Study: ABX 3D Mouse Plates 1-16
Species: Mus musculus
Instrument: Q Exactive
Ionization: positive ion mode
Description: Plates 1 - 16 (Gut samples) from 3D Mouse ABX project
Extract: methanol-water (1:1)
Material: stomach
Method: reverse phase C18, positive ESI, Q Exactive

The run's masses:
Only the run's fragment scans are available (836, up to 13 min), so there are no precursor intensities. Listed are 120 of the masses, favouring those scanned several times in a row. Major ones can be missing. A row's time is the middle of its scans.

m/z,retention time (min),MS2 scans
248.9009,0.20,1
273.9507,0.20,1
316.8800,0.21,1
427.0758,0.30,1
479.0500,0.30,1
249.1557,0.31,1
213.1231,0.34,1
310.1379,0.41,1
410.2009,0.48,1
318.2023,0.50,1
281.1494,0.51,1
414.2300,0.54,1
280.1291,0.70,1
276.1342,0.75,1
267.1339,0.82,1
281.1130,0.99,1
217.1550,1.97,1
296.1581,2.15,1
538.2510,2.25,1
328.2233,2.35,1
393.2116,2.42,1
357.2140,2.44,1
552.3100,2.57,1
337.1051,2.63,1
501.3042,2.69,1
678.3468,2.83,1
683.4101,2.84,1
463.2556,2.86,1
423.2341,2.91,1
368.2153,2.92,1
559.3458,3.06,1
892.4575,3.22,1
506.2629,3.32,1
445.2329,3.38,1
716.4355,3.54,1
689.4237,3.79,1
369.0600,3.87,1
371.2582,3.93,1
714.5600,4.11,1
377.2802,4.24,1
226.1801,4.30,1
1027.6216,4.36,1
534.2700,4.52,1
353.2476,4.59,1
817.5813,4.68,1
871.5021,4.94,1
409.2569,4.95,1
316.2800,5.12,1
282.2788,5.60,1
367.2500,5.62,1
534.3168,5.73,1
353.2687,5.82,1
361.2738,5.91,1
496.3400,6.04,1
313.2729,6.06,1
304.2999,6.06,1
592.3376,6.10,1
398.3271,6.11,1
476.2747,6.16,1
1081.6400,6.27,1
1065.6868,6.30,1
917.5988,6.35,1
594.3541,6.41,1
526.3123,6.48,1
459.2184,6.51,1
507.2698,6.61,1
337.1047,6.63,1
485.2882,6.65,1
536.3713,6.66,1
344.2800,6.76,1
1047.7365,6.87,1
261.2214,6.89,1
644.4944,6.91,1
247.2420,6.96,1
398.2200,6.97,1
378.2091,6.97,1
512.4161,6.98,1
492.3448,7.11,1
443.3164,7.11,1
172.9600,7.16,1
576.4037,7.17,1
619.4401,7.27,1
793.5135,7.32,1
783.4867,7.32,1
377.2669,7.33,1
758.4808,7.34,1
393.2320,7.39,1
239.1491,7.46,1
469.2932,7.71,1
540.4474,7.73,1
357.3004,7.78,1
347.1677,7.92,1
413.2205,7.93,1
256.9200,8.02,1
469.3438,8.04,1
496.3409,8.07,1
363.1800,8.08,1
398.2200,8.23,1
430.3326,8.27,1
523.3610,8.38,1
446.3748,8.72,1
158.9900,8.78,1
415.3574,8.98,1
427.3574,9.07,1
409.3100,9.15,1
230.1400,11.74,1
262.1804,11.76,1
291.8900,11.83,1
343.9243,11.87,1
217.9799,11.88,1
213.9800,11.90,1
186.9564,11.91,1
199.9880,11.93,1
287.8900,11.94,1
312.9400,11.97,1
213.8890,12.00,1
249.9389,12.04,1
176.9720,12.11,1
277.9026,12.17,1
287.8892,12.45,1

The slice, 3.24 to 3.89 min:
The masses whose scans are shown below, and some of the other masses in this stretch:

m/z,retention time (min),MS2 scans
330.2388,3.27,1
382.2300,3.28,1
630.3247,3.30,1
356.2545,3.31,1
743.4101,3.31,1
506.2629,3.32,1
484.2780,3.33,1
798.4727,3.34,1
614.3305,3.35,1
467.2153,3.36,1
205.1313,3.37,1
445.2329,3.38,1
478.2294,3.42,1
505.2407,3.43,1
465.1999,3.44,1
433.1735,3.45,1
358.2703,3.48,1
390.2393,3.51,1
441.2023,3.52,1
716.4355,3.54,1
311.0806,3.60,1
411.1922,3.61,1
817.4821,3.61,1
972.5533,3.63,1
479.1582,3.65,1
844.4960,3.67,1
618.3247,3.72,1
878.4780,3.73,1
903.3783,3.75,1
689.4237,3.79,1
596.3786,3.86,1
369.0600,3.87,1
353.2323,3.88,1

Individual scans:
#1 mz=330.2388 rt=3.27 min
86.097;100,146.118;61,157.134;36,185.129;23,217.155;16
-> Likely formula C16H31N3O4 ([M+H]+, ion C16H32N3O4+). Likely class: Polypeptides.
Peak formulas, by exact mass: m/z 217.155 C10H21N2O3+ | m/z 185.129 C9H17N2O2+ | m/z 157.134 C8H17N2O+ | m/z 146.118 C7H16NO2+ | m/z 86.097 C5H12N+

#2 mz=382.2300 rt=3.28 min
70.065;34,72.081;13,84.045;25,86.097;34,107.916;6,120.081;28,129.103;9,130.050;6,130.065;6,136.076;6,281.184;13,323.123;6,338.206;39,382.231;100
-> Likely formula C17H33N3O5 ([M+Na]+, ion C17H33N3NaO5+).
Peak formulas, by exact mass: m/z 382.231 precursor | m/z 338.206 C15H29N3NaO4+ (loss of C2H4O) | m/z 281.184 C13H26N2NaO3+ | m/z 136.076 C8H10NO+ | m/z 130.065 C9H8N+ | m/z 130.050 C5H8NO3+ | m/z 129.103 C6H13N2O+ | m/z 120.081 C8H10N+ | m/z 86.097 C5H12N+ | m/z 84.045 C4H6NO+ | m/z 72.081 C4H10N+ | m/z 70.065 C4H8N+

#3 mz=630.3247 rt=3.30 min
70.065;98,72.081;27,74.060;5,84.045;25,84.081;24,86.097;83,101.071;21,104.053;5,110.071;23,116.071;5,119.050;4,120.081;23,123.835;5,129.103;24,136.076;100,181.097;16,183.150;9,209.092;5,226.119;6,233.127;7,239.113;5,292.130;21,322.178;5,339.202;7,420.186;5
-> Low-mass fragments fit 136.076 C8H10NO+, 129.103 C6H13N2O+, 120.081 C8H10N+, 110.071 C5H8N3+, 101.071 C4H9N2O+, 86.097 C5H12N+, 84.081 C5H10N+, 84.045 C4H6NO+, 72.081 C4H10N+, 70.065 C4H8N+. Possible markers: 136.076 (tyrosine immonium), 120.081 (phenylalanine immonium), 110.071 (histidine immonium).

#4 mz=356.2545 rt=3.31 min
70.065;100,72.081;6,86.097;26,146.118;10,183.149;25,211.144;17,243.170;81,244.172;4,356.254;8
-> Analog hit: diprotin A | CCC(C)C(N)C(=O)N1CCCC1C(=O)NC(C(=O)O)C(C)CC | [M+H]+ | delta +14.0157 | +CH2. Likely C18H33N3O4, observed as [M+H]+. Probably one more CH2 (methylated form or homolog); the site is not known.
Peak formulas, by exact mass: m/z 356.254 precursor | m/z 243.170 C12H23N2O3+ | m/z 211.144 C11H19N2O2+ | m/z 183.149 C10H19N2O+ | m/z 146.118 C7H16NO2+ | m/z 86.097 C5H12N+ | m/z 72.081 C4H10N+ | m/z 70.065 C4H8N+

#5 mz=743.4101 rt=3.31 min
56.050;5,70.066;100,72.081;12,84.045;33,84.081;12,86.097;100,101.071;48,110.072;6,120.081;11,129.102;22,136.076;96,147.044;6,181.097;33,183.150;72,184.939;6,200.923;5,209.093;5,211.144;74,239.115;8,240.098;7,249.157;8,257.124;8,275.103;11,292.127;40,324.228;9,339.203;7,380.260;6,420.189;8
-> Low-mass fragments fit 136.076 C8H10NO+, 129.102 C6H13N2O+, 120.081 C8H10N+, 110.072 C5H8N3+, 101.071 C4H9N2O+, 86.097 C5H12N+, 84.081 C5H10N+, 84.045 C4H6NO+, 72.081 C4H10N+, 70.066 C4H8N+, 56.050 C3H6N+. Possible markers: 136.076 (tyrosine immonium), 86.097 (leucine or isoleucine immonium), 84.045 (glutamate or glutamine fragment).

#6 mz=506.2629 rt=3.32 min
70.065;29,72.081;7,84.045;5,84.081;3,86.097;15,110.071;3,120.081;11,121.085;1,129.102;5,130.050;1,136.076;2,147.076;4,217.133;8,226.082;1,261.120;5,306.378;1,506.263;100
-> Ion formula probably C20H44NO11S+. Another ion of the same compound would help confirm this.
Peak formulas, by exact mass: m/z 506.263 precursor | m/z 136.076 C8H10NO+ | m/z 130.050 C5H8NO3+ | m/z 120.081 C8H10N+ | m/z 86.097 C5H12N+ | m/z 84.081 C5H10N+ | m/z 84.045 C4H6NO+ | m/z 72.081 C4H10N+ | m/z 70.065 C4H8N+

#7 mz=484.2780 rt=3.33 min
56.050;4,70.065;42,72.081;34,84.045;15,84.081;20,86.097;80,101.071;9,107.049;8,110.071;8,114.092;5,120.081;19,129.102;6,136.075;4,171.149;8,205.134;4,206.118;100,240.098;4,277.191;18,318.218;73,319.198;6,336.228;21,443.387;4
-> Low-mass fragments fit 129.102 C6H13N2O+, 120.081 C8H10N+, 110.071 C5H8N3+, 107.049 C7H7O+, 101.071 C4H9N2O+, 86.097 C5H12N+, 84.081 C5H10N+, 84.045 C4H6NO+, 72.081 C4H10N+, 70.065 C4H8N+. Possible markers: 120.081 (phenylalanine immonium), 86.097 (leucine or isoleucine immonium), 84.081 (lysine or pipecolate immonium).

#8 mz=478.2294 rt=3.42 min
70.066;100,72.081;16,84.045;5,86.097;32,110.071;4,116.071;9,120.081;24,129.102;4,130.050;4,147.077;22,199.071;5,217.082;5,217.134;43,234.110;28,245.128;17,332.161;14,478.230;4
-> Likely formula C22H31N5O7 ([M+H]+, ion C22H32N5O7+).
Peak formulas, by exact mass: m/z 478.230 precursor | m/z 332.161 C17H22N3O4+ | m/z 245.128 C14H17N2O2+ | m/z 234.110 C8H16N3O5+ | m/z 217.134 C13H17N2O+ | m/z 217.082 C8H13N2O5+ | m/z 199.071 C8H11N2O4+ | m/z 147.077 C5H11N2O3+ | m/z 130.050 C5H8NO3+ | m/z 129.102 C6H13N2O+ | m/z 120.081 C8H10N+ | m/z 116.071 C5H10NO2+ | m/z 110.071 C5H8N3+ | m/z 86.097 C5H12N+ | m/z 84.045 C4H6NO+ | m/z 72.081 C4H10N+ | m/z 70.066 C4H8N+
Structure candidates for C22H31N5O7 [M+H]+, most likely first: NC(=O)CCC(NC(=O)C(CO)NC(=O)C(Cc1ccccc1)NC(=O)C1CCCN1)C(=O)O (in silico), p=0.22 | not listed, p=0.78

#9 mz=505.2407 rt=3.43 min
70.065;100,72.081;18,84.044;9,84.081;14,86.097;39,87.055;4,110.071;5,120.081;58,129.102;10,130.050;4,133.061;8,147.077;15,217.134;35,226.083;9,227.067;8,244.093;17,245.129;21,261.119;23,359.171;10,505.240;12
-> Likely formula C23H32N6O7 ([M+H]+, ion C23H33N6O7+).
Peak formulas, by exact mass: m/z 505.240 precursor | m/z 359.171 C18H23N4O4+ | m/z 261.119 C9H17N4O5+ | m/z 245.129 C14H17N2O2+ | m/z 244.093 C9H14N3O5+ | m/z 227.067 C9H11N2O5+ | m/z 226.083 C9H12N3O4+ | m/z 217.134 C13H17N2O+ | m/z 147.077 C5H11N2O3+ | m/z 133.061 C4H9N2O3+ | m/z 130.050 C5H8NO3+ | m/z 129.102 C6H13N2O+ | m/z 120.081 C8H10N+ | m/z 110.071 C5H8N3+ | m/z 87.055 C3H7N2O+ | m/z 86.097 C5H12N+ | m/z 84.081 C5H10N+ | m/z 84.044 C4H6NO+ | m/z 72.081 C4H10N+ | m/z 70.065 C4H8N+
Structure candidates for C23H32N6O7 [M+H]+, most likely first: NC(=O)CCC(NC(=O)C(CC(N)=O)NC(=O)C(Cc1ccccc1)NC(=O)C1CCCN1)C(=O)O (in silico), p=0.22 | not listed, p=0.78

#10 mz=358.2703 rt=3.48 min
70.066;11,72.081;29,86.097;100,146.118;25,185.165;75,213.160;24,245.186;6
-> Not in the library, but it fragments like H-Leu-Ile-OH (CCC(C)C(NC(=O)C(N)CC(C)C)C(=O)O) offset by +113.0841 = +C6H11NO. That gives C18H35N3O4 ([M+H]+). Probably a leucine or isoleucine residue added; the site is not known. The link is tentative.
Peak formulas, by exact mass: m/z 245.186 C12H25N2O3+ | m/z 185.165 C10H21N2O+ | m/z 146.118 C7H16NO2+ | m/z 86.097 C5H12N+ | m/z 72.081 C4H10N+ | m/z 70.066 C4H8N+

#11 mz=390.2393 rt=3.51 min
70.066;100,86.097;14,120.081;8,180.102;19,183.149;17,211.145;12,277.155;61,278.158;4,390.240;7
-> Likely formula C21H31N3O4 ([M+H]+, ion C21H32N3O4+).
Peak formulas, by exact mass: m/z 390.240 precursor | m/z 277.155 C15H21N2O3+ | m/z 211.145 C11H19N2O2+ | m/z 183.149 C10H19N2O+ | m/z 180.102 C10H14NO2+ | m/z 120.081 C8H10N+ | m/z 86.097 C5H12N+ | m/z 70.066 C4H8N+
Structure candidates for C21H31N3O4 [M+H]+, most likely first: COC(=O)C(Cc1ccccc1)NC(=O)C1CCCN1C(=O)C(N)CC(C)C (in silico), p=0.20 | not listed, p=0.80

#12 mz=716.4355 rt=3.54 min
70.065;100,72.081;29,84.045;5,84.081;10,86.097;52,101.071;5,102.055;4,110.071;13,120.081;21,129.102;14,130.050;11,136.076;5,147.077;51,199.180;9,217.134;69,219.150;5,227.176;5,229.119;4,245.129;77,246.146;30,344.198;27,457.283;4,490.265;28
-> Likely formula C36H57N7O8 ([M+H]+, ion C36H58N7O8+).
Peak formulas, by exact mass: m/z 490.265 C24H36N5O6+ | m/z 344.198 C19H26N3O3+ | m/z 245.129 C14H17N2O2+ | m/z 229.119 C10H17N2O4+ | m/z 227.176 C12H23N2O2+ | m/z 219.150 C13H19N2O+ | m/z 217.134 C13H17N2O+ | m/z 199.180 C11H23N2O+ | m/z 147.077 C5H11N2O3+ | m/z 136.076 C8H10NO+ | m/z 130.050 C5H8NO3+ | m/z 129.102 C6H13N2O+ | m/z 120.081 C8H10N+ | m/z 110.071 C5H8N3+ | m/z 102.055 C4H8NO2+ | m/z 101.071 C4H9N2O+ | m/z 86.097 C5H12N+ | m/z 84.081 C5H10N+ | m/z 84.045 C4H6NO+ | m/z 72.081 C4H10N+ | m/z 70.065 C4H8N+

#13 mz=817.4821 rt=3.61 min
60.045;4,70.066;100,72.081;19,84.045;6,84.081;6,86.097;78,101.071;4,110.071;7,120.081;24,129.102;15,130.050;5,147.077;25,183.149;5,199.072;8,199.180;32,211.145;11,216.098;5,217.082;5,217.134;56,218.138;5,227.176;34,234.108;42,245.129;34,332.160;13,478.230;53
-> Ion formula probably C40H65N8O10+.
Peak formulas, by exact mass: m/z 478.230 C22H32N5O7+ | m/z 332.160 C17H22N3O4+ | m/z 245.129 C14H17N2O2+ | m/z 234.108 C8H16N3O5+ | m/z 227.176 C12H23N2O2+ | m/z 217.134 C13H17N2O+ | m/z 217.082 C8H13N2O5+ | m/z 216.098 C8H14N3O4+ | m/z 211.145 C11H19N2O2+ | m/z 199.180 C11H23N2O+ | m/z 199.072 C8H11N2O4+ | m/z 183.149 C10H19N2O+ | m/z 147.077 C5H11N2O3+ | m/z 130.050 C5H8NO3+ | m/z 129.102 C6H13N2O+ | m/z 120.081 C8H10N+ | m/z 110.071 C5H8N3+ | m/z 101.071 C4H9N2O+ | m/z 86.097 C5H12N+ | m/z 84.081 C5H10N+ | m/z 84.045 C4H6NO+ | m/z 72.081 C4H10N+ | m/z 70.066 C4H8N+ | m/z 60.045 C2H6NO+

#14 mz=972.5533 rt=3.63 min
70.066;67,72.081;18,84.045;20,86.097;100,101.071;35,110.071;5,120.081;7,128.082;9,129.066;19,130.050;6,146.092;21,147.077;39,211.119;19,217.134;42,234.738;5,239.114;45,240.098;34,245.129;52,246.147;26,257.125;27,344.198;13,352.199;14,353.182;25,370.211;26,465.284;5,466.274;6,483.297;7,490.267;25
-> The ion is C46H74N11O12+. Likely class: Polypeptides.
Peak formulas, by exact mass: m/z 370.211 C17H24N9O+ | m/z 344.198 C19H26N3O3+ | m/z 246.147 C11H16N7+ | m/z 245.129 C14H17N2O2+ | m/z 240.098 C10H14N3O4+ | m/z 239.114 C10H15N4O3+ | m/z 217.134 C13H17N2O+ | m/z 211.119 C9H15N4O2+ | m/z 147.077 C5H11N2O3+ | m/z 146.092 C5H12N3O2+ | m/z 130.050 C5H8NO3+ | m/z 129.066 C5H9N2O2+ | m/z 128.082 C5H10N3O+ | m/z 120.081 C8H10N+ | m/z 110.071 C5H8N3+ | m/z 101.071 C4H9N2O+ | m/z 86.097 C5H12N+ | m/z 84.045 C4H6NO+ | m/z 72.081 C4H10N+ | m/z 70.066 C4H8N+

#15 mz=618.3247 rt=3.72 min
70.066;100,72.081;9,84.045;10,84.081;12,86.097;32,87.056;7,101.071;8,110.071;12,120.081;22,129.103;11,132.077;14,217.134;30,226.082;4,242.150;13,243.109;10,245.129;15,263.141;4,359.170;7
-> Likely formula C29H43N7O8 ([M+H]+, ion C29H44N7O8+). Likely class: Polypeptides.
Peak formulas, by exact mass: m/z 359.170 C17H27O8+ | m/z 245.129 C14H17N2O2+ | m/z 243.109 C9H15N4O4+ | m/z 242.150 C11H20N3O3+ | m/z 226.082 C9H12N3O4+ | m/z 217.134 C13H17N2O+ | m/z 132.077 C4H10N3O2+ | m/z 129.103 C6H13N2O+ | m/z 120.081 C8H10N+ | m/z 110.071 C5H8N3+ | m/z 101.071 C4H9N2O+ | m/z 87.056 C3H7N2O+ | m/z 86.097 C5H12N+ | m/z 84.081 C5H10N+ | m/z 84.045 C4H6NO+ | m/z 72.081 C4H10N+ | m/z 70.066 C4H8N+

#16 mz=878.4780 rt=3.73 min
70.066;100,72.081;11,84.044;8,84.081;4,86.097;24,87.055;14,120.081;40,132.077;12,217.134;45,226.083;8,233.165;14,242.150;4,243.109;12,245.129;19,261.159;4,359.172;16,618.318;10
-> Likely formula C44H63N9O10 ([M+H]+, ion C44H64N9O10+).
Peak formulas, by exact mass: m/z 245.129 C14H17N2O2+ | m/z 242.150 C11H20N3O3+ | m/z 233.165 C14H21N2O+ | m/z 226.083 C9H12N3O4+ | m/z 217.134 C13H17N2O+ | m/z 132.077 C4H10N3O2+ | m/z 120.081 C8H10N+ | m/z 87.055 C3H7N2O+ | m/z 86.097 C5H12N+ | m/z 84.081 C5H10N+ | m/z 84.044 C4H6NO+ | m/z 72.081 C4H10N+ | m/z 70.066 C4H8N+

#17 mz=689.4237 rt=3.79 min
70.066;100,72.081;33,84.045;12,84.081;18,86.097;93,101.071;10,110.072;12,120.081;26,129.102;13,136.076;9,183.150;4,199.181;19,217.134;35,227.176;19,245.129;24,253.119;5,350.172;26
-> The ion is C35H57N6O8+. Likely class: Polypeptides.
Peak formulas, by exact mass: m/z 350.172 C17H24N3O5+ | m/z 245.129 C14H17N2O2+ | m/z 227.176 C12H23N2O2+ | m/z 217.134 C13H17N2O+ | m/z 199.181 C11H23N2O+ | m/z 183.150 C10H19N2O+ | m/z 136.076 C8H10NO+ | m/z 129.102 C6H13N2O+ | m/z 120.081 C8H10N+ | m/z 110.072 C5H8N3+ | m/z 101.071 C4H9N2O+ | m/z 86.097 C5H12N+ | m/z 84.081 C5H10N+ | m/z 84.045 C4H6NO+ | m/z 72.081 C4H10N+ | m/z 70.066 C4H8N+

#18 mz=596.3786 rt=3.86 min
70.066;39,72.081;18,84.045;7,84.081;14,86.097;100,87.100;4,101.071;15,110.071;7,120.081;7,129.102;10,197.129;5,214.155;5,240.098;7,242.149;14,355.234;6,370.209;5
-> Low-mass fragments fit 129.102 C6H13N2O+, 120.081 C8H10N+, 110.071 C5H8N3+, 101.071 C4H9N2O+, 86.097 C5H12N+, 84.081 C5H10N+, 84.045 C4H6NO+, 72.081 C4H10N+, 70.066 C4H8N+. Possible markers: 86.097 (leucine or isoleucine immonium), 70.066 (proline immonium).

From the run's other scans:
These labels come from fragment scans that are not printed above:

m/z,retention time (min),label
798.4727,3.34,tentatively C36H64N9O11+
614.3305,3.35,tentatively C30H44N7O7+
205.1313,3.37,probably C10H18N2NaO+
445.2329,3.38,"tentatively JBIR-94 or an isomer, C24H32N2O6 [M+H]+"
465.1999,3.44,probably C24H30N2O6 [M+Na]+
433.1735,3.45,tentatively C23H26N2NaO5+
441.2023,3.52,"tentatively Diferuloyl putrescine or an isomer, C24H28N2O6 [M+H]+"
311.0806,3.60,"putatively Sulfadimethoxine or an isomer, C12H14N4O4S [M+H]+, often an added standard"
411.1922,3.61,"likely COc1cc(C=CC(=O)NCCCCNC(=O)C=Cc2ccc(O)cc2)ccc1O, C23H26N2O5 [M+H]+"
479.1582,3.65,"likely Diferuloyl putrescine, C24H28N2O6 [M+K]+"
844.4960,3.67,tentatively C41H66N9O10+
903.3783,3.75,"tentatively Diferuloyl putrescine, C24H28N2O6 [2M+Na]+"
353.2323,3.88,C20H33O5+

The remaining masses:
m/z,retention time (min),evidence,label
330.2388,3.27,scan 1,probably C16H31N3O4 [M+H]+
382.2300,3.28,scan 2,probably C17H33N3O5 [M+Na]+
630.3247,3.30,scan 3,unassigned
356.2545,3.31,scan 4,probably C18H33N3O4 [M+H]+
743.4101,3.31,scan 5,unassigned
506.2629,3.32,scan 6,tentatively C20H44NO11S+
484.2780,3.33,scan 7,unassigned
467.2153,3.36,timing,probably [M+Na]+ of the molecule that gives 445.2329 (tentatively JBIR-94 or an isomer)
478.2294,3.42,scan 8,probably C22H31N5O7 [M+H]+
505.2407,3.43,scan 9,probably C23H32N6O7 [M+H]+
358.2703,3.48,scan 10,probably C18H35N3O4 [M+H]+
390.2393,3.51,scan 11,probably C21H31N3O4 [M+H]+
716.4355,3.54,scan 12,probably C36H57N7O8 [M+H]+
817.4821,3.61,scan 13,tentatively C40H65N8O10+
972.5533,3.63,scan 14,C46H74N11O12+
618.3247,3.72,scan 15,probably C29H43N7O8 [M+H]+
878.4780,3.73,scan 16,probably C44H63N9O10 [M+H]+
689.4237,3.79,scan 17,C35H57N6O8+
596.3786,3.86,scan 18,unassigned
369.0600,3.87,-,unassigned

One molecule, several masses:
- At 3.38 min, 2 masses probably come from one molecule, tentatively JBIR-94 or an isomer (C24H32N2O6): 445.2329 [M+H]+ and 467.2153 [M+Na]+.